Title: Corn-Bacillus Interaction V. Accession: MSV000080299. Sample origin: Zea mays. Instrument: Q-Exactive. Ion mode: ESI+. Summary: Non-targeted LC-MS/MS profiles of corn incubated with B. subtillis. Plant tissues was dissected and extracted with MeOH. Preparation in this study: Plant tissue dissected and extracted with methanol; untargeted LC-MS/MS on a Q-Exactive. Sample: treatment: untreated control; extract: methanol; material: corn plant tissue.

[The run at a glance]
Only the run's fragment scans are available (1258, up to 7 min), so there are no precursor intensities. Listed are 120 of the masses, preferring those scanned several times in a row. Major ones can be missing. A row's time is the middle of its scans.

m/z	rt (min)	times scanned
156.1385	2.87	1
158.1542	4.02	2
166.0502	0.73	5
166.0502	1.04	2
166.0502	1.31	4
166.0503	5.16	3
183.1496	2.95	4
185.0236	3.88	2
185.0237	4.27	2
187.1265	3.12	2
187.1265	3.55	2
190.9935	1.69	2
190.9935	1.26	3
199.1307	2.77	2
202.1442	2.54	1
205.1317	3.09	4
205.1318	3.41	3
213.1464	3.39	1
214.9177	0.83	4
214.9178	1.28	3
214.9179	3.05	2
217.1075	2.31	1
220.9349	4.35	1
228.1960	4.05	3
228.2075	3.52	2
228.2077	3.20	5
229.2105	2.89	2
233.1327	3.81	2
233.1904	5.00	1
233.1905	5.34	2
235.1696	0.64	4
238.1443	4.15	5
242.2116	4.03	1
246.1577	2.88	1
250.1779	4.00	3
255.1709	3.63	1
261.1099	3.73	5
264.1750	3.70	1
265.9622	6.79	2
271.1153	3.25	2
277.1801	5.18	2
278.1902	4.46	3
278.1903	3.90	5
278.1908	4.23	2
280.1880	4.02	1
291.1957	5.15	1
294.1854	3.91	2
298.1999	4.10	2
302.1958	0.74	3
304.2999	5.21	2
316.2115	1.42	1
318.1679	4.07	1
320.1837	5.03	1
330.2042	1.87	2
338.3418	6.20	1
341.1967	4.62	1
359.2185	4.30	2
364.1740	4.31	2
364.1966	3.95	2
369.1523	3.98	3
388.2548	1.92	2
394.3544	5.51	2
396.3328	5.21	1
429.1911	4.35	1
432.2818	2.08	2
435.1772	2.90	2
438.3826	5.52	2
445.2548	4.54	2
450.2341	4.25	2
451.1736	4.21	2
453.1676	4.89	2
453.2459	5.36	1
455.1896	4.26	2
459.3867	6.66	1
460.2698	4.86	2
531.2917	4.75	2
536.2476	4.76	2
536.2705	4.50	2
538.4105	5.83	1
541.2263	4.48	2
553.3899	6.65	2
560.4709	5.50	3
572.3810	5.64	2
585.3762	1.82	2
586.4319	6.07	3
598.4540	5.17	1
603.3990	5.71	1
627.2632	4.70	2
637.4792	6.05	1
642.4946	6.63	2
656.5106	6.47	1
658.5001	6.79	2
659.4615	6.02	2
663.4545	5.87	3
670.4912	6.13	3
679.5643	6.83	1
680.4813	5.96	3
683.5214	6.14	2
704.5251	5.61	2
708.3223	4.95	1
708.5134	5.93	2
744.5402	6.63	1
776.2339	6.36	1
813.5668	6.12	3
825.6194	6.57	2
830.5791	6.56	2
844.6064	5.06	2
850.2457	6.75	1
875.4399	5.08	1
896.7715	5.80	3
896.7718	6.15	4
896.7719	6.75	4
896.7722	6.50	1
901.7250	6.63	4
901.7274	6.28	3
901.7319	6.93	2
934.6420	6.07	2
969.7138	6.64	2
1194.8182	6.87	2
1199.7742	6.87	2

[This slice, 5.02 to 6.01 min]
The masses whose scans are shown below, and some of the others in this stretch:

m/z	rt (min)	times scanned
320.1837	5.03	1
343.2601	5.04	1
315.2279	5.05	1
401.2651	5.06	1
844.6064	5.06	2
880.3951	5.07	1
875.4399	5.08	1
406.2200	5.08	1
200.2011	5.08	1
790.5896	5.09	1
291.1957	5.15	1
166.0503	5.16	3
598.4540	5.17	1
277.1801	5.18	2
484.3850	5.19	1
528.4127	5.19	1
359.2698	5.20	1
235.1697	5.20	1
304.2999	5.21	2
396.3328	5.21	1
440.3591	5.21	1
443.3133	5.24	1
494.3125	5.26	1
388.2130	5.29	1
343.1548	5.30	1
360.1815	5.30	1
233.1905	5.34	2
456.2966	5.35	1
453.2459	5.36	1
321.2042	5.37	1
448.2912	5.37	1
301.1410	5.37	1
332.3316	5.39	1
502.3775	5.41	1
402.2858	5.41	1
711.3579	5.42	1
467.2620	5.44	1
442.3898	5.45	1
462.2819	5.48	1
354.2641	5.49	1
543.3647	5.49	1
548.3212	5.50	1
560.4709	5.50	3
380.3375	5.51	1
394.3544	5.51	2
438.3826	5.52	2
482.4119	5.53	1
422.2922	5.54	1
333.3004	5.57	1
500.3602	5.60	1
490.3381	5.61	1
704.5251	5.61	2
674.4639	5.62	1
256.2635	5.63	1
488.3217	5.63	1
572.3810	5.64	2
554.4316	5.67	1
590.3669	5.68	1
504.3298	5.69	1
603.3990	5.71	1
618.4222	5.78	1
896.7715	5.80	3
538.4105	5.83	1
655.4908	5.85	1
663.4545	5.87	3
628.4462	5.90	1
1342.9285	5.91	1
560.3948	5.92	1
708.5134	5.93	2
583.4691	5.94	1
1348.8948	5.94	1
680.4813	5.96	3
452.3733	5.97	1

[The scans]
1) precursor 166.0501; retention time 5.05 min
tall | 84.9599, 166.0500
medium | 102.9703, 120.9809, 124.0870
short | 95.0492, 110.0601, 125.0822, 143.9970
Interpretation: Reads as calcium adduct ion (CaC2H12N3O3+). Confidence 0.59.

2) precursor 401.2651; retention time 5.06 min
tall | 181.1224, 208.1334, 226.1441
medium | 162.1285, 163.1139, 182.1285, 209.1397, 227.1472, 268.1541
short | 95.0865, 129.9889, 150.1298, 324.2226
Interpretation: Ion formula probably C20H37N2O6+. Confidence 0.57.
Fragment ions:
m/z 268.1541 C14H22NO4+
m/z 226.1441 C12H20NO3+
m/z 208.1334 C12H18NO2+
m/z 181.1224 C11H17O2+
m/z 162.1285 C11H16N+
m/z 95.0865 C7H11+

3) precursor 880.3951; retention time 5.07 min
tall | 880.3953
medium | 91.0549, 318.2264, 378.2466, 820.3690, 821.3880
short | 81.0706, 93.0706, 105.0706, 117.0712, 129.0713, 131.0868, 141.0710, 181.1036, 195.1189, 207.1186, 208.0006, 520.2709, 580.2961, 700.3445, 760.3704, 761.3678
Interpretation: By mass alone: 141.0710 C11H9+, 105.0706 C8H9+, 93.0706 C7H9+, 91.0549 C7H7+, 81.0706 C6H9+. Often a marker: 91.0549 (benzyl or tropylium); isomers are possible. No confident formula. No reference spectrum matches.

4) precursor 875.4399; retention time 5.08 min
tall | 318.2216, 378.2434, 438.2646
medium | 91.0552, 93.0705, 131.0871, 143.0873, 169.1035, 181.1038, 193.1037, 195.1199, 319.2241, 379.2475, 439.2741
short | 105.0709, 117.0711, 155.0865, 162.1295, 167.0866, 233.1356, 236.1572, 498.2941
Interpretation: By mass alone: 167.0866 C13H11+, 155.0865 C12H11+, 105.0709 C8H9+, 93.0705 C7H9+, 91.0552 C7H7+. Often a marker: 91.0552 (benzyl or tropylium); isomers are possible. No confident formula. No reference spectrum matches.

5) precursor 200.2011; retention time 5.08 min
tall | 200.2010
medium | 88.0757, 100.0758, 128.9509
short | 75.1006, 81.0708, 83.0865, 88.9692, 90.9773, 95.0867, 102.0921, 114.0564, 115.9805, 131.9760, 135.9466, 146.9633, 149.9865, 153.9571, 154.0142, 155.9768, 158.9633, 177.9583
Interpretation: C12H26NO+; most likely C12H25NO as [M+H]+. No structure assigned.

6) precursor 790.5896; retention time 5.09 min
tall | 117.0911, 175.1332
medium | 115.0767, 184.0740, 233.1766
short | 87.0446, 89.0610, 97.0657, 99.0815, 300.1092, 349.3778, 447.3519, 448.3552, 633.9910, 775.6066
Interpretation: Likely CC(O)COC(C)COC(C)COC(C)COC(C)COC(C)COC(C)COC(C)COC(C)COC(C)COC(C)COC(C)COC(C)CO (C39H80O14, [M+NH4]+). Confidence 0.74. Likely class: Organooxygen compounds.
Ranked candidates for C39H80O14 [M+NH4]+:
CC(O)COC(C)COC(C)COC(C)COC(C)COC(C)COC(C)COC(C)COC(C)COC(C)COC(C)COC(C)COC(C)CO (74%)
none of these (26%)
Fragment ions:
m/z 300.1092 C13H18NO7+
m/z 233.1766 C15H23NO+•
m/z 175.1332 C9H19O3+
m/z 117.0911 C6H13O2+
m/z 99.0815 C6H11O+
m/z 97.0657 C6H9O+
m/z 87.0446 C4H7O2+

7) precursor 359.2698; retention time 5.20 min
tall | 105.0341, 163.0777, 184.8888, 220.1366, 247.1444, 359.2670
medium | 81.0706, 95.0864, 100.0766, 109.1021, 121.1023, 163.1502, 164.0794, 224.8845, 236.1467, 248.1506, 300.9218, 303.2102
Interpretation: By mass alone: 109.1021 C8H13+, 100.0766 C5H10NO+, 95.0864 C7H11+, 81.0706 C6H9+. No confident formula. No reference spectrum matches.

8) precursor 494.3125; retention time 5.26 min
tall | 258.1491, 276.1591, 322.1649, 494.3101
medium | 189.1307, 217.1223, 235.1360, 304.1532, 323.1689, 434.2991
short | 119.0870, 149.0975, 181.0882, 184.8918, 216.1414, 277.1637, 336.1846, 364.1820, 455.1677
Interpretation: Ion formula C27H44NO7+; adduct and structure open. This scan alone may not settle the call. Confidence 0.93.
Fragment ions:
m/z 494.3101 precursor
m/z 322.1649 C17H24NO5+
m/z 304.1532 C17H22NO4+
m/z 276.1591 C16H22NO3+
m/z 258.1491 C16H20NO2+
m/z 235.1360 C17H17N+•
m/z 217.1223 C14H17O2+

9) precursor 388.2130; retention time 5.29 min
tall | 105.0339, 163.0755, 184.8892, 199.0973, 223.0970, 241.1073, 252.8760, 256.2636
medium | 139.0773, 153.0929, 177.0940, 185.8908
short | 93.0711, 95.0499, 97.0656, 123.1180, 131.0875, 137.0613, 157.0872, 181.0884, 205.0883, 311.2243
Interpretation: By mass alone: 97.0656 C6H9O+, 95.0499 C6H7O+. No confident formula. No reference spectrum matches.

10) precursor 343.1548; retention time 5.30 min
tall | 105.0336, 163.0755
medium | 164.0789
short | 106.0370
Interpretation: Tentatively Di(propylene glycol) dibenzoate, CC(COCC(C)OC(=O)c1ccccc1)OC(=O)c1ccccc1 (C20H22O5, [M+H]+). Confidence 0.61. Likely class: Benzene and substituted derivatives.
Ranked candidates for C20H22O5 [M+H]+:
Di(propylene glycol) dibenzoate, CC(COCC(C)OC(=O)c1ccccc1)OC(=O)c1ccccc1 (61%)
2-(2-benzoyloxypropoxy)propyl benzoate, CC(COC(=O)c1ccccc1)OCC(C)OC(=O)c1ccccc1 (11%)
3-(3-benzoyloxypropoxy)propyl benzoate, O=C(OCCCOCCCOC(=O)c1ccccc1)c1ccccc1 (10%)
2-(1-benzoyloxypropan-2-yloxy)propyl benzoate, CC(COC(=O)c1ccccc1)OC(C)COC(=O)c1ccccc1 (9%)
none of these (9%)
Fragment ions:
m/z 163.0755 C10H11O2+
m/z 105.0336 C7H5O+

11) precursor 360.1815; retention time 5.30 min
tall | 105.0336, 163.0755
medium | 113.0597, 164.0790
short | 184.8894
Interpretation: Appears at about the same time as scan 10, and the two masses fit one molecule, C20H22O5, as [M+H]+ there and [M+NH4]+ here. Tentatively Di(propylene glycol) dibenzoate, CC(COCC(C)OC(=O)c1ccccc1)OC(=O)c1ccccc1 (C20H22O5, [M+NH4]+). Confidence 0.62. Likely class: Benzene and substituted derivatives.
Ranked candidates for C20H22O5 [M+NH4]+:
Di(propylene glycol) dibenzoate, CC(COCC(C)OC(=O)c1ccccc1)OC(=O)c1ccccc1 (62%)
2-(2-benzoyloxypropoxy)propyl benzoate, CC(COC(=O)c1ccccc1)OCC(C)OC(=O)c1ccccc1 (14%)
2-(1-benzoyloxypropan-2-yloxy)propyl benzoate, CC(COC(=O)c1ccccc1)OC(C)COC(=O)c1ccccc1 (6%)
3-(3-benzoyloxypropoxy)propyl benzoate, O=C(OCCCOCCCOC(=O)c1ccccc1)c1ccccc1 (4%)
none of these (14%)
Fragment ions:
m/z 163.0755 C10H11O2+
m/z 113.0597 C6H9O2+
m/z 105.0336 C7H5O+

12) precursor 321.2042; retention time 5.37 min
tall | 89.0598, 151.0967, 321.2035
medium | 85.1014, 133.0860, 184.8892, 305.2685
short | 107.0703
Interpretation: By mass alone: 107.0703 C4H11O3+, 89.0598 C4H9O2+, 85.1014 C6H13+. Often a marker: 89.0598 (polyethylene glycol unit); isomers are possible. Candidate ion formulas, none certain: C17H30NaO4+, score 0.13. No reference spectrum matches.

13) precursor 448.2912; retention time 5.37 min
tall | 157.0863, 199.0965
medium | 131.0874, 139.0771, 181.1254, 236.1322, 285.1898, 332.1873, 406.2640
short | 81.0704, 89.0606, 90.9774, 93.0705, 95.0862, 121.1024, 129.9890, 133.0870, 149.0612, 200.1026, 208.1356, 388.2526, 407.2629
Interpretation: By mass alone: 157.0863 C8H13O3+, 133.0870 C6H13O3+, 95.0862 C7H11+, 93.0705 C7H9+, 89.0606 C4H9O2+. No confident formula. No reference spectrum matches.

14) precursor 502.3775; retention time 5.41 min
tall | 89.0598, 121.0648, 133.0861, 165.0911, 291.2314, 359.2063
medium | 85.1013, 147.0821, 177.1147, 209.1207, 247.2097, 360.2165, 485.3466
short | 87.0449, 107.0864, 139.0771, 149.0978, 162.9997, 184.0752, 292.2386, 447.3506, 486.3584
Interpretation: C27H52NO7+; most likely C27H48O7 as [M+NH4]+. No structure assigned. Confidence 0.98.
Ranked candidates for C27H48O7 [M+NH4]+:
CCCCCCC(C)(C)c1ccc(OCCOCCOCCOCCOCCOCCO)cc1 (21%)
CCCCCCCCCc1ccc(OCCOCCOCCOCCOCCOCCO)cc1 (14%)
none of these (65%)
Fragment ions:
m/z 485.3466 C27H49O7+ loss of NH3
m/z 359.2063 C18H31O7+
m/z 209.1207 C15H15N+•
m/z 184.0752 C12H10NO+
m/z 165.0911 C10H13O2+
m/z 121.0648 C8H9O+
m/z 107.0864 C8H11+
m/z 87.0449 C4H7O2+
m/z 85.1013 C6H13+

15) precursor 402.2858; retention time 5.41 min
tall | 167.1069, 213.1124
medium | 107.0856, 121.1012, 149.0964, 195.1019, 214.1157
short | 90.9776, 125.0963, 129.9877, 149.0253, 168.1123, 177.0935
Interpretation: Ion formula probably C21H40NO6+. Confidence 0.66.
Fragment ions:
m/z 213.1124 C11H17O4+
m/z 195.1019 C11H15O3+
m/z 167.1069 C10H15O2+
m/z 149.0964 C10H13O+
m/z 125.0963 C8H13O+
m/z 121.1012 C9H13+
m/z 107.0856 C8H11+

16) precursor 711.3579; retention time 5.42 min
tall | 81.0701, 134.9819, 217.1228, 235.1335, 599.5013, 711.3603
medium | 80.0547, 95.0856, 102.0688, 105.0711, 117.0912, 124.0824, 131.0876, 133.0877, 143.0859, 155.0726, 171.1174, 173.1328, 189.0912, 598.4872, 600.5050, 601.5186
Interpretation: By mass alone: 173.1328 C13H17+, 171.1174 C13H15+, 143.0859 C11H11+, 95.0856 C7H11+, 81.0701 C6H9+. No confident formula. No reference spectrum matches.

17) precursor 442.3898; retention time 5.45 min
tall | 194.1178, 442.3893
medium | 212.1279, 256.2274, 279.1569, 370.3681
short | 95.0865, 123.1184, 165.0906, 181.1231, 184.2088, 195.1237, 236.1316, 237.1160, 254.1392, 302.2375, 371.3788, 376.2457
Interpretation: Candidate ion formulas, none certain: C26H52NO4+, score 0.76. If right, neutral C26H51NO4, [M+H]+. Assuming C26H52NO4+: assigned product ions: 370.3681 C23H48NO2+, 256.2274 C15H30NO2+, 212.1279 C11H18NO3+, 194.1178 C11H16NO2+, 181.1231 C11H17O2+, 165.0906 C10H13O2+, 95.0865 C7H11+. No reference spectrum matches.

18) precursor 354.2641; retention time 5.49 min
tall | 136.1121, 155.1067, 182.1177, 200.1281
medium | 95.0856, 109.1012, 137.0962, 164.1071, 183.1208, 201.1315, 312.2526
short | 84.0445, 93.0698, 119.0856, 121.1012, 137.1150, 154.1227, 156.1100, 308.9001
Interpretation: C20H36NO4+; most likely C20H35NO4 as [M+H]+. No structure assigned. Confidence 0.87.
Fragment ions:
m/z 312.2526 C18H34NO3+ loss of C2H2O
m/z 200.1281 C10H18NO3+
m/z 182.1177 C10H16NO2+
m/z 164.1071 C10H14NO+
m/z 155.1067 C9H15O2+
m/z 154.1227 C9H16NO+
m/z 137.0962 C9H13O+
m/z 136.1121 C9H14N+
m/z 121.1012 C9H13+
m/z 119.0856 C9H11+
m/z 109.1012 C8H13+
m/z 95.0856 C7H11+
m/z 93.0698 C7H9+
m/z 84.0445 C4H6NO+

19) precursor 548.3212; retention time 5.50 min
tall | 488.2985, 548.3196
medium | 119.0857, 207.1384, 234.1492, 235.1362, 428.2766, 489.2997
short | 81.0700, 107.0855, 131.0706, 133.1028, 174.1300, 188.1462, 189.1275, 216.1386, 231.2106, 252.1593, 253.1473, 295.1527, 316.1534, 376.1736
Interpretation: Ion formula probably C28H47NNaO8+. This ion alone may not settle the call. Confidence 0.79.
Fragment ions:
m/z 548.3196 precursor
m/z 488.2985 C26H43NNaO6+ loss of C2H4O2
m/z 428.2766 C24H39NNaO4+
m/z 376.1736 C18H27NNaO6+
m/z 316.1534 C16H23NNaO4+
m/z 253.1473 C17H19NO+•
m/z 252.1593 C14H22NO3+
m/z 235.1362 C17H17N+•
m/z 234.1492 C14H20NO2+
m/z 231.2106 C17H27+
m/z 216.1386 C14H18NO+
m/z 207.1384 C13H19O2+
m/z 189.1275 C13H17O+
m/z 131.0706 C6H11O3+
m/z 119.0857 C9H11+
m/z 107.0855 C8H11+
m/z 81.0700 C6H9+

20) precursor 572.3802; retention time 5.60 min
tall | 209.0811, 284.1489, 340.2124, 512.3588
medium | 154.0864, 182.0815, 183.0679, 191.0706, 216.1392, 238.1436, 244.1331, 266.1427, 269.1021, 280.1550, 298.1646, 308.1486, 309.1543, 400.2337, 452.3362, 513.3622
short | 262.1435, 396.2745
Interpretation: Precursor loses C2H4O2 to 512.3588. No confident formula. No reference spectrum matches.

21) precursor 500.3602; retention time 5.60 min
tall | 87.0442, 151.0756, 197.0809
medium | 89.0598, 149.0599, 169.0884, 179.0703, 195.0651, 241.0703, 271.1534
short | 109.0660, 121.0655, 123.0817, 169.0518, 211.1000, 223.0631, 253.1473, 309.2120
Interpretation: Candidate ion formulas, none certain: C27H50NO7+, score 0.51. Assuming C27H50NO7+: peaks explained: 271.1534 C14H23O5+, 241.0703 C11H13O6+, 197.0809 C10H13O4+, 195.0651 C10H11O4+, 179.0703 C10H11O3+, 151.0756 C9H11O2+, 149.0599 C9H9O2+, 121.0655 C8H9O+, 87.0442 C4H7O2+. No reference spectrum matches.

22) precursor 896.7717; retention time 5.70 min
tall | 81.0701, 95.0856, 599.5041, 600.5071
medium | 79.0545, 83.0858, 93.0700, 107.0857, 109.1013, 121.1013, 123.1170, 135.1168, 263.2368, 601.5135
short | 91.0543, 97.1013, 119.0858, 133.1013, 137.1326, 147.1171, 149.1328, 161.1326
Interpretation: Level 3: TG 54:6 | C57H98O6 | [M+NH4]+.
Fragment ions:
m/z 599.5041 C39H67O4+
m/z 263.2368 C18H31O+
m/z 161.1326 C12H17+
m/z 149.1328 C11H17+
m/z 147.1171 C11H15+
m/z 137.1326 C10H17+
m/z 135.1168 C10H15+
m/z 133.1013 C10H13+
m/z 123.1170 C9H15+
m/z 121.1013 C9H13+
m/z 119.0858 C9H11+
m/z 109.1013 C8H13+
m/z 107.0857 C8H11+
m/z 97.1013 C7H13+
m/z 95.0856 C7H11+
m/z 93.0700 C7H9+
m/z 91.0543 C7H7+
m/z 83.0858 C6H11+
m/z 81.0701 C6H9+
m/z 79.0545 C6H7+

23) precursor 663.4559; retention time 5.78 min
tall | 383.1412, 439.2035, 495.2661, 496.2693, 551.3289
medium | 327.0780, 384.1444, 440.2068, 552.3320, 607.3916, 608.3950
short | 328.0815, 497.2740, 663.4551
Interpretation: Neutral formula C42H63O4P ([M+H]+); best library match Tris(2,4-di-tert-butylphenyl)phosphate, SMILES c1(OP(=O)(Oc2ccc(C(C)(C)C)cc2C(C)(C)C)Oc2ccc(C(C)(C)C)cc2C(C)(C)C)ccc(C(C)(C)C)cc1C(C)(C)C. Stereochemistry is not determined.
Fragment ions:
m/z 663.4551 precursor
m/z 607.3916 C38H56O4P+ loss of C4H8
m/z 551.3289 C34H48O4P+
m/z 495.2661 C30H40O4P+
m/z 439.2035 C26H32O4P+
m/z 383.1412 C22H24O4P+
m/z 327.0780 C18H16O4P+

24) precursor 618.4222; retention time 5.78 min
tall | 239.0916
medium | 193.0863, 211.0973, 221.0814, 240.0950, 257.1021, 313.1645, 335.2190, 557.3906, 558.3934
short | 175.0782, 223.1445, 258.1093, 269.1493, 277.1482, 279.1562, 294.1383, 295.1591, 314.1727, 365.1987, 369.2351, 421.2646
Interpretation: Ion formula probably C32H60NO10+. This scan alone may not settle the call. Confidence 0.75.
Fragment ions:
m/z 557.3906 C30H55NO8+•
m/z 313.1645 C16H25O6+
m/z 257.1021 C12H17O6+
m/z 239.0916 C12H15O5+
m/z 221.0814 C12H13O4+
m/z 211.0973 C11H15O4+
m/z 193.0863 C11H13O3+

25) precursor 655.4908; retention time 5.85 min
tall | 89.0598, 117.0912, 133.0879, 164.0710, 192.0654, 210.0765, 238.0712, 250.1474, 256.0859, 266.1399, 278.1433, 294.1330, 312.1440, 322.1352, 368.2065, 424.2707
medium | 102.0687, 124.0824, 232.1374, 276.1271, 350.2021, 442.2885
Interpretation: By mass alone: 89.0598 C4H9O2+. Often a marker: 89.0598 (polyethylene glycol unit); isomers are possible. No confident formula. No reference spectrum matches.

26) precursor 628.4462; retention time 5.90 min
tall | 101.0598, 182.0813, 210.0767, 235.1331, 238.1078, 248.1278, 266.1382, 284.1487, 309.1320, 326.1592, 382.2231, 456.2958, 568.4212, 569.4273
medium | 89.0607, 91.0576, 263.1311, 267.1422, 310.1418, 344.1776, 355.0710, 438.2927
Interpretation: Ion formula probably C34H62NO9+. This scan alone may not settle the call. Confidence 0.53.
Fragment ions:
m/z 568.4212 C32H58NO7+ loss of C2H4O2
m/z 456.2958 C24H42NO7+
m/z 382.2231 C20H32NO6+
m/z 344.1776 C24H24O2+•
m/z 326.1592 C16H24NO6+
m/z 310.1418 C16H22O6+•
m/z 309.1320 C16H21O6+
m/z 284.1487 C14H22NO5+
m/z 266.1382 C14H20NO4+
m/z 263.1311 C18H17NO+•
m/z 248.1278 C14H18NO3+
m/z 238.1078 C12H16NO4+
m/z 235.1331 C14H19O3+
m/z 210.0767 C10H12NO4+
m/z 182.0813 C9H12NO3+
m/z 101.0598 C5H9O2+

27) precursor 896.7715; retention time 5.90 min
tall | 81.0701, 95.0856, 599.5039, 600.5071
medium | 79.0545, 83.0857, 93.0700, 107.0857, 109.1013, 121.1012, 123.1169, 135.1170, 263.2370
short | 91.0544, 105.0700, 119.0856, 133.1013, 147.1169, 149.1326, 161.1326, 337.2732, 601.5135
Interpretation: Lipid: TG 54:6 (C57H98O6, [M+NH4]+).
Fragment ions:
m/z 599.5039 C39H67O4+
m/z 337.2732 C21H37O3+
m/z 263.2370 C18H31O+
m/z 161.1326 C12H17+
m/z 149.1326 C11H17+
m/z 147.1169 C11H15+
m/z 135.1170 C10H15+
m/z 133.1013 C10H13+
m/z 123.1169 C9H15+
m/z 121.1012 C9H13+
m/z 119.0856 C9H11+
m/z 109.1013 C8H13+
m/z 107.0857 C8H11+
m/z 105.0700 C8H9+
m/z 95.0856 C7H11+
m/z 93.0700 C7H9+
m/z 91.0544 C7H7+
m/z 83.0857 C6H11+
m/z 81.0701 C6H9+
m/z 79.0545 C6H7+

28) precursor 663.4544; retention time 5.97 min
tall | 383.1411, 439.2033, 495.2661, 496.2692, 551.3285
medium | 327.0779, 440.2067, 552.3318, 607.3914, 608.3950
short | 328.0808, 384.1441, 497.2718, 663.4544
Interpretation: Neutral formula C42H63O4P ([M+H]+); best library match Tris(2,4-di-tert-butylphenyl)phosphate, SMILES CC(C)(C)c1ccc(OP(=O)(Oc2ccc(C(C)(C)C)cc2C(C)(C)C)Oc2ccc(C(C)(C)C)cc2C(C)(C)C)c(C(C)(C)C)c1. Stereochemistry is not determined.
Fragment ions:
m/z 663.4544 precursor
m/z 607.3914 C38H56O4P+ loss of C4H8
m/z 551.3285 C34H48O4P+
m/z 495.2661 C30H40O4P+
m/z 439.2033 C26H32O4P+
m/z 383.1411 C22H24O4P+
m/z 327.0779 C18H16O4P+

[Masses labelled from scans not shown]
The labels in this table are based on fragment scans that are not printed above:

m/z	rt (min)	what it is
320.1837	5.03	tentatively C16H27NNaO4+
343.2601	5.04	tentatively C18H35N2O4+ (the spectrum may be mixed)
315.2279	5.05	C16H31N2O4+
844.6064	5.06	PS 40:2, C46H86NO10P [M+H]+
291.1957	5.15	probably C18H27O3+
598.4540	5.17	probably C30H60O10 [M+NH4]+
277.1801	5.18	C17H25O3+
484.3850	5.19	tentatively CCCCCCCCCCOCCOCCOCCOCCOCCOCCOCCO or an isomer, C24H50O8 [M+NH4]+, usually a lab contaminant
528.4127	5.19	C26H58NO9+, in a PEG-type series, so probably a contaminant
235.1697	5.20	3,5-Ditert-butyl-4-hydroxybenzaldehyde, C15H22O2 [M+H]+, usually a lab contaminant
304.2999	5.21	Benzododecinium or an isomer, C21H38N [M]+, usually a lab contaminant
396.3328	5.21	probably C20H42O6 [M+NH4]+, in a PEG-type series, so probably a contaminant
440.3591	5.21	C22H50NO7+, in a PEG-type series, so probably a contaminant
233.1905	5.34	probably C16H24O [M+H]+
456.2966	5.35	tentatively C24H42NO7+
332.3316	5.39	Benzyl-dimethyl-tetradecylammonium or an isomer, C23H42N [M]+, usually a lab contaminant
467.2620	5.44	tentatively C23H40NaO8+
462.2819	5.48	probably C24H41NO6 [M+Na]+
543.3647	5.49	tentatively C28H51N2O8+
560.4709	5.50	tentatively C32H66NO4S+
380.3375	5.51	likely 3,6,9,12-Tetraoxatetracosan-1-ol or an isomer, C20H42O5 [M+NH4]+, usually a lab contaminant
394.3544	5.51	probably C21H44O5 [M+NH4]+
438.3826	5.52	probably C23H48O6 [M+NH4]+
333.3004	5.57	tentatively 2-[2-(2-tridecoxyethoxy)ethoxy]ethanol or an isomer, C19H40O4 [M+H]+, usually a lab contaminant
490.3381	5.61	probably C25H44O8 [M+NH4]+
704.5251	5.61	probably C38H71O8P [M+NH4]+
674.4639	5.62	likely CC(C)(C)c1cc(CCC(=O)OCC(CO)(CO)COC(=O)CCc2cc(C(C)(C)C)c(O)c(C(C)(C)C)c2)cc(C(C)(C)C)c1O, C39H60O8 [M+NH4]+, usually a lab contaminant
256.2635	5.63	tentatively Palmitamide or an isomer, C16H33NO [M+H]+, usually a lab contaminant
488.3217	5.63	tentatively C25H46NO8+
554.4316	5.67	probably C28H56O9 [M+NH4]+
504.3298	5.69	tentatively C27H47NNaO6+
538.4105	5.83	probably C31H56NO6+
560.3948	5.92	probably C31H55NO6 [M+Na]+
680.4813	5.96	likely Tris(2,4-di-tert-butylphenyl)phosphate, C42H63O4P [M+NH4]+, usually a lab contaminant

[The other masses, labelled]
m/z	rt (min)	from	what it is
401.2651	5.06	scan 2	tentatively C20H37N2O6+
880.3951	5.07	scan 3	no label
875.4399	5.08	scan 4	no label
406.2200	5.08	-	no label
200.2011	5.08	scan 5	probably C12H25NO [M+H]+
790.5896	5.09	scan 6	likely CC(O)COC(C)COC(C)COC(C)COC(C)COC(C)COC(C)COC(C)COC(C)COC(C)COC(C)COC(C)COC(C)CO, C39H80O14 [M+NH4]+, usually a lab contaminant
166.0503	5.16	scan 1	probably a calcium adduct ion
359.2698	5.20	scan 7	no label
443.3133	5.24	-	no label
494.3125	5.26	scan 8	probably C27H44NO7+
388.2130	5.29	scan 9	no label
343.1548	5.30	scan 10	tentatively Di(propylene glycol) dibenzoate, C20H22O5 [M+H]+, usually a lab contaminant
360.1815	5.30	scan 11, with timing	probably [M+NH4]+ of the molecule that gives 343.1548 (tentatively Di(propylene glycol) dibenzoate), usually a lab contaminant
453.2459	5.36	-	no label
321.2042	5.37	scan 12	no label
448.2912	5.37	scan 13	no label
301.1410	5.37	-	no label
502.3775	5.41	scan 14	probably C27H48O7 [M+NH4]+
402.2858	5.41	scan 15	tentatively C21H40NO6+
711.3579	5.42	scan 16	no label
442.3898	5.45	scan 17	no label
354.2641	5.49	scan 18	probably C20H35NO4 [M+H]+
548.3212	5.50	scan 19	tentatively C28H47NNaO8+
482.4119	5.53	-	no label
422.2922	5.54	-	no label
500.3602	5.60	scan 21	no label
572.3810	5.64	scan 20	no label
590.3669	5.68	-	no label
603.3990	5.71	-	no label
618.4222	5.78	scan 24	tentatively C32H60NO10+
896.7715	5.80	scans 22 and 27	TG 54:6, C57H98O6 [M+NH4]+
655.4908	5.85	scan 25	no label
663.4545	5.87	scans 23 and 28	putatively Tris(2,4-di-tert-butylphenyl)phosphate, C42H63O4P [M+H]+, usually a lab contaminant
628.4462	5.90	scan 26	tentatively C34H62NO9+
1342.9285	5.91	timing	probably [2M+NH4]+ of the molecule that gives 663.4545 (putatively Tris(2,4-di-tert-butylphenyl)phosphate), usually a lab contaminant
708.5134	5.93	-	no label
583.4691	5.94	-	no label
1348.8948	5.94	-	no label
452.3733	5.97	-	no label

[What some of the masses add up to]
- At 5.30 min, 2 masses probably come from one molecule, tentatively Di(propylene glycol) dibenzoate (C20H22O5), usually a lab contaminant: 343.1548 [M+H]+ and 360.1815 [M+NH4]+.
- At 5.87 min, 2 masses probably come from one molecule, putatively Tris(2,4-di-tert-butylphenyl)phosphate (C42H63O4P), usually a lab contaminant: 663.4545 [M+H]+ and 1342.9285 [2M+NH4]+.